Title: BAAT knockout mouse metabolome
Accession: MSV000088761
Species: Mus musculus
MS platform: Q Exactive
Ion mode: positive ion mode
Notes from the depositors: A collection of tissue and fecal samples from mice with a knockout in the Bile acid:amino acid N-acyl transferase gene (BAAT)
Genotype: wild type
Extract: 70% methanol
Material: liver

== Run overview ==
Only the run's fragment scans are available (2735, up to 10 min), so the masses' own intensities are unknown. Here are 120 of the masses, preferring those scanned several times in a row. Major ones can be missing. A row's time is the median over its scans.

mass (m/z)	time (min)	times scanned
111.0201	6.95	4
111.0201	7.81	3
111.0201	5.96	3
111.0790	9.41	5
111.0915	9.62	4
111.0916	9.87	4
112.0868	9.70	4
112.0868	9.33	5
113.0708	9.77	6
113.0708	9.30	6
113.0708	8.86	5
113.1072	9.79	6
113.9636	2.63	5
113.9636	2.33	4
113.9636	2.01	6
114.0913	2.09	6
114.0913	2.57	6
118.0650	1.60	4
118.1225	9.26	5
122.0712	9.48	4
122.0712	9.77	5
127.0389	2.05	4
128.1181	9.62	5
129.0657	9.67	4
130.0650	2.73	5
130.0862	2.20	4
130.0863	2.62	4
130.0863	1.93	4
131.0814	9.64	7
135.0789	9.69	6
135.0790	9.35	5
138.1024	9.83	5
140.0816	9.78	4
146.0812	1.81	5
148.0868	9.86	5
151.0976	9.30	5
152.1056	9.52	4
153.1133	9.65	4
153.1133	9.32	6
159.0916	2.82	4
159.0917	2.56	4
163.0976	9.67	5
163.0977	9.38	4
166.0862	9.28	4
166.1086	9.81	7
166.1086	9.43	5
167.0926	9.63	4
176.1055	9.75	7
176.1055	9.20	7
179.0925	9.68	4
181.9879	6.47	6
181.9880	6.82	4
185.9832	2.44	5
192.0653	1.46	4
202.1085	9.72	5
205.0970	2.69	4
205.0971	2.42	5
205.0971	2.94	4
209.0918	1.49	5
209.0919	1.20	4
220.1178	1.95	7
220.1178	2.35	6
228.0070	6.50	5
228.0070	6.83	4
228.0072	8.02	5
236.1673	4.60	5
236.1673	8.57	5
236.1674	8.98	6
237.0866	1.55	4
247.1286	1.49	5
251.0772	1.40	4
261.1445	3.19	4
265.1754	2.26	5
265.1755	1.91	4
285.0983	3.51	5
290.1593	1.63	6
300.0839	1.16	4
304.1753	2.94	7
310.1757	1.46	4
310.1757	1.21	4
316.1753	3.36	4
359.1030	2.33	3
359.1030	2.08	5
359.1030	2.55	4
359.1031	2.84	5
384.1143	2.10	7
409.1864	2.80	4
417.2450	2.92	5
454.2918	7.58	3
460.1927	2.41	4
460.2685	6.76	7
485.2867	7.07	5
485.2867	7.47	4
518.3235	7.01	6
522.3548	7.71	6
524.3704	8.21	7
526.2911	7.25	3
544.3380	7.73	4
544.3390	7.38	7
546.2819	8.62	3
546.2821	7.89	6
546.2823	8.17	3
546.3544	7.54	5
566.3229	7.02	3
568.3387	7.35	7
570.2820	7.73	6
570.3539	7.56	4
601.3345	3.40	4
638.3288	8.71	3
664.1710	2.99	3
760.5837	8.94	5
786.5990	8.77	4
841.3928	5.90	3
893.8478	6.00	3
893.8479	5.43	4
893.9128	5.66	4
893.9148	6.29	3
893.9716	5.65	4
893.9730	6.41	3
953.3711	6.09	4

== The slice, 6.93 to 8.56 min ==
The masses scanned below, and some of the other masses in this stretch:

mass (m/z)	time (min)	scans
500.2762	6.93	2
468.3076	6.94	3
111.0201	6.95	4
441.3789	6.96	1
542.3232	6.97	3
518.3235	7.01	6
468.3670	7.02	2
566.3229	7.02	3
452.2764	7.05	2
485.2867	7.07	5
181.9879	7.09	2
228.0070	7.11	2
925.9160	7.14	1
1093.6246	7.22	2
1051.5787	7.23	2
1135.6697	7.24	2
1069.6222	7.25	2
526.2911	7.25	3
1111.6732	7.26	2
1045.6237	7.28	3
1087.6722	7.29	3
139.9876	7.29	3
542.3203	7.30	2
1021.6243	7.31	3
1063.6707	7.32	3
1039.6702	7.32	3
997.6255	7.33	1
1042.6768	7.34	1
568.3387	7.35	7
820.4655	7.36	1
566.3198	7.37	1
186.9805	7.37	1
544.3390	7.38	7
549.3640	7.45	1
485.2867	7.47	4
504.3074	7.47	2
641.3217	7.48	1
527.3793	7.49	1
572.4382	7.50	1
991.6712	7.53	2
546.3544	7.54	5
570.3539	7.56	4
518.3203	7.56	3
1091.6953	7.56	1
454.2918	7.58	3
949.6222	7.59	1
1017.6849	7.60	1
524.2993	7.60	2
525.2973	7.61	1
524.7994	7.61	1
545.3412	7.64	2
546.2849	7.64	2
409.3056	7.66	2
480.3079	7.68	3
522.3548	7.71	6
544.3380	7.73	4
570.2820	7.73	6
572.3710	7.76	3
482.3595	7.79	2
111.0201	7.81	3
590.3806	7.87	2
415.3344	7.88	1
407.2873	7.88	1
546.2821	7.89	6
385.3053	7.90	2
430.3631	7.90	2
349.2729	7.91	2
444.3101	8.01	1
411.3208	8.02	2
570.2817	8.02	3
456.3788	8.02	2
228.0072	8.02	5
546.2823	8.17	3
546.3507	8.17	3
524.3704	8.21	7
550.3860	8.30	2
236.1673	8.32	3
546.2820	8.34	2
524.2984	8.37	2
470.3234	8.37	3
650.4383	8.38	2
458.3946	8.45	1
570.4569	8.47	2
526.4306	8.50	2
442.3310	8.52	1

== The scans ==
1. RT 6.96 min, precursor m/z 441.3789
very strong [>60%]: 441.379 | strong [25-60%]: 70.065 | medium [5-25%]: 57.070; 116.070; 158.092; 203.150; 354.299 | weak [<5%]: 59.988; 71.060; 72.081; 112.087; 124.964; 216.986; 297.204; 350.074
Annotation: Ion C24H49N4O3+, likely [M+H]+ of C24H48N4O3; structure open. Class: Carboxylic acids and derivatives.
Chance of each structure for C24H48N4O3 [M+H]+: CCCCCCCCCCCCCCCC(=O)NC(CCCN=C(N)N(C)C)C(=O)O (in silico) (0.17); none of these (0.83)
Peaks: 57.070 = C4H9+; 70.065 = C4H8N+; 71.060 = C3H7N2+; 72.081 = C4H10N+; 112.087 = C5H10N3+; 116.070 = C5H10NO2+; 158.092 = C6H12N3O2+; 203.150 = C8H19N4O2+; 297.204 = C15H27N3O3+•; 441.379 = C24H49N4O3+ precursor

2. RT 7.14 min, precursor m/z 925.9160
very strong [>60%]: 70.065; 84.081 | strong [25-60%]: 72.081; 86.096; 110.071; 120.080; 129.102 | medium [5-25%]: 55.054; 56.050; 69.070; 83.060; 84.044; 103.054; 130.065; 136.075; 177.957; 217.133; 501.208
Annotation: Fragments with one fitting formula: 130.065 C9H8N+, 110.071 C5H8N3+, 103.054 C8H7+, 86.096 C5H12N+, 84.081 C5H10N+, 84.044 C4H6NO+, 83.060 C4H7N2+, 72.081 C4H10N+, 70.065 C4H8N+, 69.070 C5H9+, 56.050 C3H6N+, 55.054 C4H7+. Often a marker: 110.071 (histidine immonium), 86.096 (leucine or isoleucine immonium), 84.081 (lysine or pipecolate immonium); isomers are possible.

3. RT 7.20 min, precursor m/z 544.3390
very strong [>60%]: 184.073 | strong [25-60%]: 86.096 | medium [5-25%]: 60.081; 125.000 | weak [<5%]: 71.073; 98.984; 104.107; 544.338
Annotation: Level 3: LPC 20:4 | C28H50NO7P | [M+H]+. The chain is known only by its carbons and double bonds.
Peaks: 60.081 = C3H10N+; 86.096 = C5H12N+; 125.000 = C2H6O4P+; 184.073 = C5H15NO4P+; 544.338 = C28H51NO7P+ precursor

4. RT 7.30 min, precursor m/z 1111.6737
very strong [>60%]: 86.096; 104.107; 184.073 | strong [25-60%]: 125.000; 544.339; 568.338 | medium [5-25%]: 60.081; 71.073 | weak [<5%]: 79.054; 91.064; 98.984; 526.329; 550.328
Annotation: Fragments with one fitting formula: 104.107 C5H14NO+, 86.096 C5H12N+, 60.081 C3H10N+. Often a marker: 104.107 (choline); isomers are possible.

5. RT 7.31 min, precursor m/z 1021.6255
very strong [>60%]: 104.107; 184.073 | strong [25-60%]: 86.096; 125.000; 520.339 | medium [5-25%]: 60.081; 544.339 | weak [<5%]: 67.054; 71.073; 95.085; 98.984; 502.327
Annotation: Fragments with one fitting formula: 104.107 C5H14NO+, 86.096 C5H12N+, 60.081 C3H10N+. Often a marker: 104.107 (choline); isomers are possible.

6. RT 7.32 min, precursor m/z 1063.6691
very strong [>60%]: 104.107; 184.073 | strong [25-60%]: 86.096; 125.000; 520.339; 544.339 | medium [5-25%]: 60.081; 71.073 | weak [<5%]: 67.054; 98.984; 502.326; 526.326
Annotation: Tentatively the lipid LPC 19:3 (C27H50NO7P, [2M+H]+). Another ion of the same compound would help confirm this.
Peaks: 60.081 = C3H10N+; 86.096 = C5H12N+; 98.984 = H4O4P+; 104.107 = C5H14NO+; 125.000 = C2H6O4P+; 184.073 = C5H15NO4P+

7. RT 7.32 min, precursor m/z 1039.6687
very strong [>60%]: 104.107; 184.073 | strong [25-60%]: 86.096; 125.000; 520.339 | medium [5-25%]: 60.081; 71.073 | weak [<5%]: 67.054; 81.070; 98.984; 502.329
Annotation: Ion formula probably C52H101N2O14P2+.
Peaks: 60.081 = C3H10N+; 86.096 = C5H12N+; 104.107 = C5H14NO+; 125.000 = C2H6O4P+; 184.073 = C5H15NO4P+; 502.329 = C26H49NO6P+

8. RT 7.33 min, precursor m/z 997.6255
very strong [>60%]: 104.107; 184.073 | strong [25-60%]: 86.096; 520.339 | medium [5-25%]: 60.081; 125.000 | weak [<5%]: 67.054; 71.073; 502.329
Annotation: Fragments with one fitting formula: 104.107 C5H14NO+, 86.096 C5H12N+, 60.081 C3H10N+. Often a marker: 104.107 (choline); isomers are possible.

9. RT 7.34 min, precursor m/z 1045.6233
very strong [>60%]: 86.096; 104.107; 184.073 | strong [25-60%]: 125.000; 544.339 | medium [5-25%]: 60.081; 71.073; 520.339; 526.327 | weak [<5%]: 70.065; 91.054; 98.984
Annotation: Fragments with one fitting formula: 104.107 C5H14NO+, 86.096 C5H12N+, 60.081 C3H10N+. Often a marker: 104.107 (choline); isomers are possible.

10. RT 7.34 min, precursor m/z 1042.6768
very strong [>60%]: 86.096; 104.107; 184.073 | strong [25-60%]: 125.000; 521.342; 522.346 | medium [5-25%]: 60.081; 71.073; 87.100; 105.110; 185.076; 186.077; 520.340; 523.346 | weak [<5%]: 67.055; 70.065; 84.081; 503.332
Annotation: Fragments with one fitting formula: 104.107 C5H14NO+, 86.096 C5H12N+, 60.081 C3H10N+. Often a marker: 104.107 (choline); isomers are possible.

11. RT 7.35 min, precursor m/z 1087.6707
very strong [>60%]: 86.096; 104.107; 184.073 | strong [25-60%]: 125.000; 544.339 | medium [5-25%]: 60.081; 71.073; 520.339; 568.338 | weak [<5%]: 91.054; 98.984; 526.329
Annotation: Ion formula probably C56H101N2O14P2+.
Peaks: 60.081 = C3H10N+; 86.096 = C5H12N+; 98.984 = H4O4P+; 104.107 = C5H14NO+; 125.000 = C2H6O4P+; 184.073 = C5H15NO4P+

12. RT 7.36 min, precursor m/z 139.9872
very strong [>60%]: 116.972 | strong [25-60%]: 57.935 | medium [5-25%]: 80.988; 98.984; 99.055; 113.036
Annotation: Reads as inorganic or metal-containing ion.

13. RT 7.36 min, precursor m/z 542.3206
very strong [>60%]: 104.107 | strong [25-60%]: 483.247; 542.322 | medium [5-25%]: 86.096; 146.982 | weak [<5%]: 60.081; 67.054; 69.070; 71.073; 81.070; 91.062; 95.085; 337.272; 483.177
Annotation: Ion C26H50NNaO7P+, likely [M+Na]+ of C26H50NO7P; structure open. Class: Glycerophospholipids.
Peaks: 60.081 = C3H10N+; 67.054 = C5H7+; 81.070 = C6H9+; 86.096 = C5H12N+; 104.107 = C5H14NO+; 146.982 = C2H5NaO4P+; 483.247 = C23H41NaO7P+ (loss of C3H9N); 542.322 = C26H50NNaO7P+ precursor

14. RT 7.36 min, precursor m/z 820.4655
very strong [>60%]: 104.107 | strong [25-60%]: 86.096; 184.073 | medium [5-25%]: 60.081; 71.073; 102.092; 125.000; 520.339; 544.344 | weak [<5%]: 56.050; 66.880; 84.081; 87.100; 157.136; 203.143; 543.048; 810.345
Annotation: Fragments with one fitting formula: 104.107 C5H14NO+, 102.092 C5H12NO+, 86.096 C5H12N+, 60.081 C3H10N+. Often a marker: 104.107 (choline); isomers are possible.

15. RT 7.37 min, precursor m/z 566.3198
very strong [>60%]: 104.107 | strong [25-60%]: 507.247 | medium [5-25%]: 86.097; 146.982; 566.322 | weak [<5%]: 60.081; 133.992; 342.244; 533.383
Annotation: Elutes with scan 3, and together they fit one molecule, C28H50NO7P, as [M+H]+ there and [M+Na]+ here. Tentatively the lipid LPC 20:4 (C28H50NO7P, [M+Na]+).
Peaks: 60.081 = C3H10N+; 86.097 = C5H12N+; 104.107 = C5H14NO+; 146.982 = C2H5NaO4P+; 507.247 = C25H41NaO7P+ (loss of C3H9N); 566.322 = C28H50NNaO7P+ precursor

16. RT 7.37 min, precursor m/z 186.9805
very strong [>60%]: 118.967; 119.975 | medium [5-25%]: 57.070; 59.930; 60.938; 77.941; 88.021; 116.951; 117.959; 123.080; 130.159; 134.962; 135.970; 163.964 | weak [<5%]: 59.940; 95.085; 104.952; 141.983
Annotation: Reads as inorganic or metal-containing ion.

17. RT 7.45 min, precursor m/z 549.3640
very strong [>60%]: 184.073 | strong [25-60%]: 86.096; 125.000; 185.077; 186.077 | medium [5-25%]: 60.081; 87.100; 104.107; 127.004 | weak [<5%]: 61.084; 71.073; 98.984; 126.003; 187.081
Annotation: Fragments with one fitting formula: 104.107 C5H14NO+, 86.096 C5H12N+, 60.081 C3H10N+.

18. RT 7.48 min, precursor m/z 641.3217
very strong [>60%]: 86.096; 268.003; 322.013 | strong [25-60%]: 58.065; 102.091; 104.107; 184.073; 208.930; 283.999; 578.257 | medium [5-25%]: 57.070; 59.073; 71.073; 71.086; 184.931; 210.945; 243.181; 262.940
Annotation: Fragments with one fitting formula: 104.107 C5H14NO+, 102.091 C5H12NO+, 86.096 C5H12N+, 71.086 C5H11+, 58.065 C3H8N+, 57.070 C4H9+. Often a marker: 104.107 (choline); isomers are possible. Candidate ion formulas, none certain: C28H54N2O10PS+, score 0.21.

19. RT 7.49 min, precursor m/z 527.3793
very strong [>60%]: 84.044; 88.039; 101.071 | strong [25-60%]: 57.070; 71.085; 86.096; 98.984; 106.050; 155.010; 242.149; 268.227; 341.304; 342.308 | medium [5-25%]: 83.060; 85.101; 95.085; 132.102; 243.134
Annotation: Ion C27H51N4O6+, likely [M+H]+ of C27H50N4O6; structure open. Class: Carboxylic acids and derivatives. This scan alone may not settle the call.
Peaks: 57.070 = C4H9+; 71.085 = C5H11+; 83.060 = C4H7N2+; 84.044 = C4H6NO+; 85.101 = C6H13+; 86.096 = C5H12N+; 88.039 = C3H6NO2+; 95.085 = C7H11+; 101.071 = C4H9N2O+; 106.050 = C3H8NO3+; 132.102 = C6H14NO2+; 242.149 = C11H20N3O3+; 243.134 = C11H19N2O4+; 268.227 = C16H30NO2+; 341.304 = C21H41O3+ (loss of C6H10N4O3)

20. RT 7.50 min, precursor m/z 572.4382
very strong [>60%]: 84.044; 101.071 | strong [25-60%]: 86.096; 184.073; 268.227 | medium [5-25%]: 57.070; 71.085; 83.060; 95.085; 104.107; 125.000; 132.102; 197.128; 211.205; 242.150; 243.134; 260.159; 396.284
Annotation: Ion formula probably C28H62NO10+. This scan alone may not settle the call.
Peaks: 57.070 = C4H9+; 71.085 = C5H11+; 95.085 = C7H11+; 211.205 = C14H27O+; 268.227 = C16H30NO2+

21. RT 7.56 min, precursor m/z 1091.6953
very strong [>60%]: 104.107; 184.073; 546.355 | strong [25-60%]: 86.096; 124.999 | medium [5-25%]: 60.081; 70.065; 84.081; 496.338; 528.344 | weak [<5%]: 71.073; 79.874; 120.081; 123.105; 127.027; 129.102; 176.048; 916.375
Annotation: Fragments with one fitting formula: 104.107 C5H14NO+, 86.096 C5H12N+, 84.081 C5H10N+, 70.065 C4H8N+, 60.081 C3H10N+. Often a marker: 104.107 (choline); isomers are possible.

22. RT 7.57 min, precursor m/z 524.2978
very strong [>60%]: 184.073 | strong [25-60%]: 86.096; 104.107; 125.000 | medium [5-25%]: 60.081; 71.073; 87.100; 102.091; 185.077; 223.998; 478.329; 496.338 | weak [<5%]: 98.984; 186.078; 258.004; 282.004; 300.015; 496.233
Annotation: Tentatively the lipid PC 16:1;O (C24H46NO9P, [M+H]+).
Peaks: 60.081 = C3H10N+; 86.096 = C5H12N+; 102.091 = C5H12NO+; 104.107 = C5H14NO+; 125.000 = C2H6O4P+; 184.073 = C5H15NO4P+

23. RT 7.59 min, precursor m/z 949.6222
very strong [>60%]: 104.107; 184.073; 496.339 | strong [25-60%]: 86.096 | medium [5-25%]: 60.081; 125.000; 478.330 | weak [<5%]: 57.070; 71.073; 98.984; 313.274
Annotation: Fragments with one fitting formula: 104.107 C5H14NO+, 86.096 C5H12N+, 60.081 C3H10N+. Often a marker: 104.107 (choline); isomers are possible.

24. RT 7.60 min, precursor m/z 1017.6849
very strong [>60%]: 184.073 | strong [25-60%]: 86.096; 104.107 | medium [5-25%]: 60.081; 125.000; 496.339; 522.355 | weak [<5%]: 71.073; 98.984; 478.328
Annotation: Ion formula probably C48H104N2NaO14P2+. Another ion of the same compound would help confirm this.
Peaks: 60.081 = C3H10N+; 86.096 = C5H12N+; 104.107 = C5H14NO+

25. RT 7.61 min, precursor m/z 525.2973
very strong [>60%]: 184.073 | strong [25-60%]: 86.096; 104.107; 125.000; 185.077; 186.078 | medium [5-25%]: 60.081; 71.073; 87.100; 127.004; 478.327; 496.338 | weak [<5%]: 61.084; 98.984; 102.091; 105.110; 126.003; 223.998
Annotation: Fragments with one fitting formula: 104.107 C5H14NO+, 86.096 C5H12N+, 60.081 C3H10N+. Often a marker: 104.107 (choline); isomers are possible.

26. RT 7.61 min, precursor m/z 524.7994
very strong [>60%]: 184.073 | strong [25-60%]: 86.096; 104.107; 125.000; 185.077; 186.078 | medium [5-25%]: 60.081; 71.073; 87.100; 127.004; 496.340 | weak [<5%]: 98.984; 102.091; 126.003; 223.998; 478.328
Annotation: Fragments with one fitting formula: 104.107 C5H14NO+, 86.096 C5H12N+, 60.081 C3H10N+. Often a marker: 104.107 (choline); isomers are possible.

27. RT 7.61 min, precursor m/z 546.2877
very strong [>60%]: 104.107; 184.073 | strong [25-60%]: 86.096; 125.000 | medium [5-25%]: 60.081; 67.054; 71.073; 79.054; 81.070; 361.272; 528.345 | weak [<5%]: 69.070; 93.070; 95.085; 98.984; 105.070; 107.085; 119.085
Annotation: Fragments with one fitting formula: 104.107 C5H14NO+, 86.096 C5H12N+, 81.070 C6H9+, 79.054 C6H7+, 67.054 C5H7+, 60.081 C3H10N+. Often a marker: 104.107 (choline); isomers are possible. Candidate ion formulas, none certain: C24H45NNaO11+, score 0.27.

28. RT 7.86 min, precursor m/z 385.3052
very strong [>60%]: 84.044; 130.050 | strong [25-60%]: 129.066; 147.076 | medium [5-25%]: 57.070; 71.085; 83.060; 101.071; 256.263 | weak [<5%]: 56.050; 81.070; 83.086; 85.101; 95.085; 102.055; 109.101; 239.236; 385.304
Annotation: [M+H]+ of Gln-C16:0 (C21H40N2O4); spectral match. CCCCCCCCCCCCCCCC(=O)NC(CCC(N)=O)C(=O)O Chain isomers are possible.
Peaks: 56.050 = C3H6N+; 57.070 = C4H9+; 71.085 = C5H11+; 81.070 = C6H9+; 83.060 = C4H7N2+; 83.086 = C6H11+; 84.044 = C4H6NO+; 85.101 = C6H13+; 95.085 = C7H11+; 101.071 = C4H9N2O+; 102.055 = C4H8NO2+; 109.101 = C8H13+; 129.066 = C5H9N2O2+; 130.050 = C5H8NO3+; 147.076 = C5H11N2O3+; 256.263 = C16H34NO+ (loss of C5H7NO3); 385.304 = C21H41N2O4+ precursor

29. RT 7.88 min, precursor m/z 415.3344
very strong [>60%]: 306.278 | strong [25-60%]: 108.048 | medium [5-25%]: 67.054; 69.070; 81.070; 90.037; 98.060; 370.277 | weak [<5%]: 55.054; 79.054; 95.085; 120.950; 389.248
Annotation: Mass differences fit C2H7N to 370.277. Fragments with one fitting formula: 98.060 C5H8NO+, 81.070 C6H9+, 69.070 C5H9+, 67.054 C5H7+. Candidate ion formulas, none certain: C23H47N2O2S+, score 0.21.

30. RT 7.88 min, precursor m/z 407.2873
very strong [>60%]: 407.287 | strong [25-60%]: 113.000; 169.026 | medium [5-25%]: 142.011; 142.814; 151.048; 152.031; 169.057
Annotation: Comes out with scan 28, and together they fit one molecule, C21H40N2O4, as [M+H]+ there and [M+Na]+ here. That would make the ion C21H40N2NaO4+.
Peaks: 142.011 = C3H5NNaO4+; 151.048 = C5H8N2NaO2+; 152.031 = C5H7NNaO3+; 169.057 = C5H10N2NaO3+; 407.287 = C21H40N2NaO4+ precursor

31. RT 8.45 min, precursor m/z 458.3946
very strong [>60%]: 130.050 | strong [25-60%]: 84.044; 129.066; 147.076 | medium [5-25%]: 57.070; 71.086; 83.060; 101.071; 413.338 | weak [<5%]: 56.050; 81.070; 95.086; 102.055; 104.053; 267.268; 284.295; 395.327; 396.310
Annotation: Ion C25H52N3O4+, likely [M+NH4]+ of C25H48N2O4; structure open. Class: Carboxylic acids and derivatives.
Chance of each structure for C25H48N2O4 [M+NH4]+: 5-amino-2-(icosanoylamino)-5-oxopentanoic acid, CCCCCCCCCCCCCCCCCCCC(=O)NC(CCC(N)=O)C(=O)O (in silico) (0.20); none of these (0.80)
Peaks: 56.050 = C3H6N+; 57.070 = C4H9+; 71.086 = C5H11+; 83.060 = C4H7N2+; 84.044 = C4H6NO+; 101.071 = C4H9N2O+; 129.066 = C5H9N2O2+; 130.050 = C5H8NO3+; 147.076 = C5H11N2O3+; 267.268 = C18H35O+ (loss of C7H17N3O3); 284.295 = C18H38NO+ (loss of C7H14N2O3); 413.338 = C23H45N2O4+ (loss of C2H7N)

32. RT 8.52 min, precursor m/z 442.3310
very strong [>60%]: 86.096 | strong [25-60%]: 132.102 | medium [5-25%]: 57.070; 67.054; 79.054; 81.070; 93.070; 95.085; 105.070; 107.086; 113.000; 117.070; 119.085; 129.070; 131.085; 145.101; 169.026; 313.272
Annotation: Ion C28H44NO3+, likely [M+H]+ of C28H43NO3; structure open. Class: Carboxylic acids and derivatives.
Peaks: 57.070 = C4H9+; 67.054 = C5H7+; 79.054 = C6H7+; 81.070 = C6H9+; 86.096 = C5H12N+; 93.070 = C7H9+; 95.085 = C7H11+; 105.070 = C8H9+; 107.086 = C8H11+; 117.070 = C9H9+; 119.085 = C9H11+; 129.070 = C10H9+; 131.085 = C10H11+; 132.102 = C6H14NO2+; 145.101 = C11H13+

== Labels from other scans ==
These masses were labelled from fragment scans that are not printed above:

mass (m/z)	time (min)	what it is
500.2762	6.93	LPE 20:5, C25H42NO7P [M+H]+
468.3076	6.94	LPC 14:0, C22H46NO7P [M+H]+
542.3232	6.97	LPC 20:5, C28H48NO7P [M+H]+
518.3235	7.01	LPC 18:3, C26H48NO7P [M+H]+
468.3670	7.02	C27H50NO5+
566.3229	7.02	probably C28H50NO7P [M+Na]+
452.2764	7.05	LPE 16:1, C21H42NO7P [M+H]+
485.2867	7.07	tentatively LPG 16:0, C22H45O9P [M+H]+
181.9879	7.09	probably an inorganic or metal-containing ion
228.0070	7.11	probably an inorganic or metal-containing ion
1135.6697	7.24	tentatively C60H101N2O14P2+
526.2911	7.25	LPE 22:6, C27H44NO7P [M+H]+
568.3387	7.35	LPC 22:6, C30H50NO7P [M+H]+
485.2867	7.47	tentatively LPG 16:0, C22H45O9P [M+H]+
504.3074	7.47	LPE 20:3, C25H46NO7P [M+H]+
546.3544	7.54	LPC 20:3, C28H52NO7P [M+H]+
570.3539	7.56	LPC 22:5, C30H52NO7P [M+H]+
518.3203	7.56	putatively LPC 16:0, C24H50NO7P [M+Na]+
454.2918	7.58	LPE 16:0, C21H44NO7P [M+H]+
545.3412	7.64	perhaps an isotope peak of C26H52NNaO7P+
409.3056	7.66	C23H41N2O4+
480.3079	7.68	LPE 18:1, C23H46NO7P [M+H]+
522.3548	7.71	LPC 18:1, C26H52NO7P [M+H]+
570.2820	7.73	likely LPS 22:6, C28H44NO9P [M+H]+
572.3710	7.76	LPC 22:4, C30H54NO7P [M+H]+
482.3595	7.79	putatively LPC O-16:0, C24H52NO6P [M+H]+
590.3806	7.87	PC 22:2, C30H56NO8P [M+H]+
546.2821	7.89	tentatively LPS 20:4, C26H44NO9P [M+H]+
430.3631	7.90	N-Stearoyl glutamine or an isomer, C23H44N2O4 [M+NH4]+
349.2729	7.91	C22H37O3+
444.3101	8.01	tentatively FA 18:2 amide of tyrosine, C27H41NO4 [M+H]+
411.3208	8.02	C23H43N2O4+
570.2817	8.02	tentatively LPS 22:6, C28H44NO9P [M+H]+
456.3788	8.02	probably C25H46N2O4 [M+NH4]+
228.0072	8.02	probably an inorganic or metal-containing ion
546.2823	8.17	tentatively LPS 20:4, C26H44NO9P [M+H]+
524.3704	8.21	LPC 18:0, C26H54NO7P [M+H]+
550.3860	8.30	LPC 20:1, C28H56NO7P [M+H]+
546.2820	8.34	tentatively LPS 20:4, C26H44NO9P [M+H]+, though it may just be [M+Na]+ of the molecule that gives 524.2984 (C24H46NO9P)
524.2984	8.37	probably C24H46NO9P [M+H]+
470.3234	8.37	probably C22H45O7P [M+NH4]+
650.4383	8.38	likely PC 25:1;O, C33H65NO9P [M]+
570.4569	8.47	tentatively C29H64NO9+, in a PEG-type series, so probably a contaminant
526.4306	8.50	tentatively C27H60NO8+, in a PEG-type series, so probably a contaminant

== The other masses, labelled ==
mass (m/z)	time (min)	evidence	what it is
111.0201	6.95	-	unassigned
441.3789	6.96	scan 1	probably C24H48N4O3 [M+H]+
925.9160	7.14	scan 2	unassigned
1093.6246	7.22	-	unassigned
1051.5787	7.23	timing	probably [2M+H]+ of the molecule that gives 526.2911 (LPE 22:6)
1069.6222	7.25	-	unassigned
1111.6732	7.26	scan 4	unassigned
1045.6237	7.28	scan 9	unassigned
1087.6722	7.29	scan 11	tentatively C56H101N2O14P2+
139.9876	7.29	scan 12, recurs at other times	probably an inorganic or metal-containing ion (perhaps background, or a peak's tail)
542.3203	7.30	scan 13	probably C26H50NO7P [M+Na]+
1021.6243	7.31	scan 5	unassigned
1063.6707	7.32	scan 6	tentatively LPC 19:3, C27H50NO7P [2M+H]+
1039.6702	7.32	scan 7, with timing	probably [2M+H]+ of the molecule that gives 542.3203 (C26H50NO7P)
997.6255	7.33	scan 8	unassigned
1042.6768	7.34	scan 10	unassigned
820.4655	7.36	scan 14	unassigned
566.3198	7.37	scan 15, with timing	probably [M+Na]+ of the molecule that gives 544.3390 (LPC 20:4)
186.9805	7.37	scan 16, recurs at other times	probably an inorganic or metal-containing ion (perhaps background, or a peak's tail)
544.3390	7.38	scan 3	LPC 20:4, C28H50NO7P [M+H]+
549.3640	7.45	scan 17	unassigned
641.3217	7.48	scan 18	unassigned
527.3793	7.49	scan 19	probably C27H50N4O6 [M+H]+
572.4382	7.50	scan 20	tentatively C28H62NO10+
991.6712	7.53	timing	probably [2M+H]+ of the molecule that gives 518.3203 (putatively LPC 16:0)
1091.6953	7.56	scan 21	unassigned
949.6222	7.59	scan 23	unassigned
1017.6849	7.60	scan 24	tentatively C48H104N2NaO14P2+
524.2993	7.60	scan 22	tentatively PC 16:1;O, C24H46NO9P [M+H]+
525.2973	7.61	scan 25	unassigned
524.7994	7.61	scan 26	unassigned
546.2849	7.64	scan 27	unassigned
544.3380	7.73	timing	probably [M+Na]+ of the molecule that gives 522.3548 (LPC 18:1)
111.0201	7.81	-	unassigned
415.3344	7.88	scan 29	unassigned
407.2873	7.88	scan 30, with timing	probably [M+Na]+ of the molecule that gives 385.3053 (putatively Gln-C16:0 or an isomer)
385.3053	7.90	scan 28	putatively Gln-C16:0 or an isomer, C21H40N2O4 [M+H]+
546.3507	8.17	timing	probably [M+Na]+ of the molecule that gives 524.3704 (LPC 18:0)
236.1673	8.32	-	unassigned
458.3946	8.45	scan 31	probably C25H48N2O4 [M+NH4]+
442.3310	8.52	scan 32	probably C28H43NO3 [M+H]+

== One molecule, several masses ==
- At 7.25 min, 2 masses probably come from one molecule, LPE 22:6 (C27H44NO7P): 526.2911 [M+H]+ and 1051.5787 [2M+H]+.
- At 7.30 min, 2 masses probably come from one molecule, C26H50NO7P: 542.3203 [M+Na]+ and 1039.6702 [2M+H]+.
- At 7.38 min, 2 masses probably come from one molecule, LPC 20:4 (C28H50NO7P): 544.3390 [M+H]+ and 566.3198 [M+Na]+.
- At 7.56 min, 2 masses probably come from one molecule, putatively LPC 16:0 (C24H50NO7P): 518.3203 [M+Na]+ and 991.6712 [2M+H]+.
- At 7.71 min, 2 masses probably come from one molecule, LPC 18:1 (C26H52NO7P): 522.3548 [M+H]+ and 544.3380 [M+Na]+.
- At 7.90 min, 2 masses probably come from one molecule, putatively Gln-C16:0 or an isomer (C21H40N2O4): 385.3053 [M+H]+ and 407.2873 [M+Na]+.
- At 8.21 min, 2 masses probably come from one molecule, LPC 18:0 (C26H54NO7P): 524.3704 [M+H]+ and 546.3507 [M+Na]+.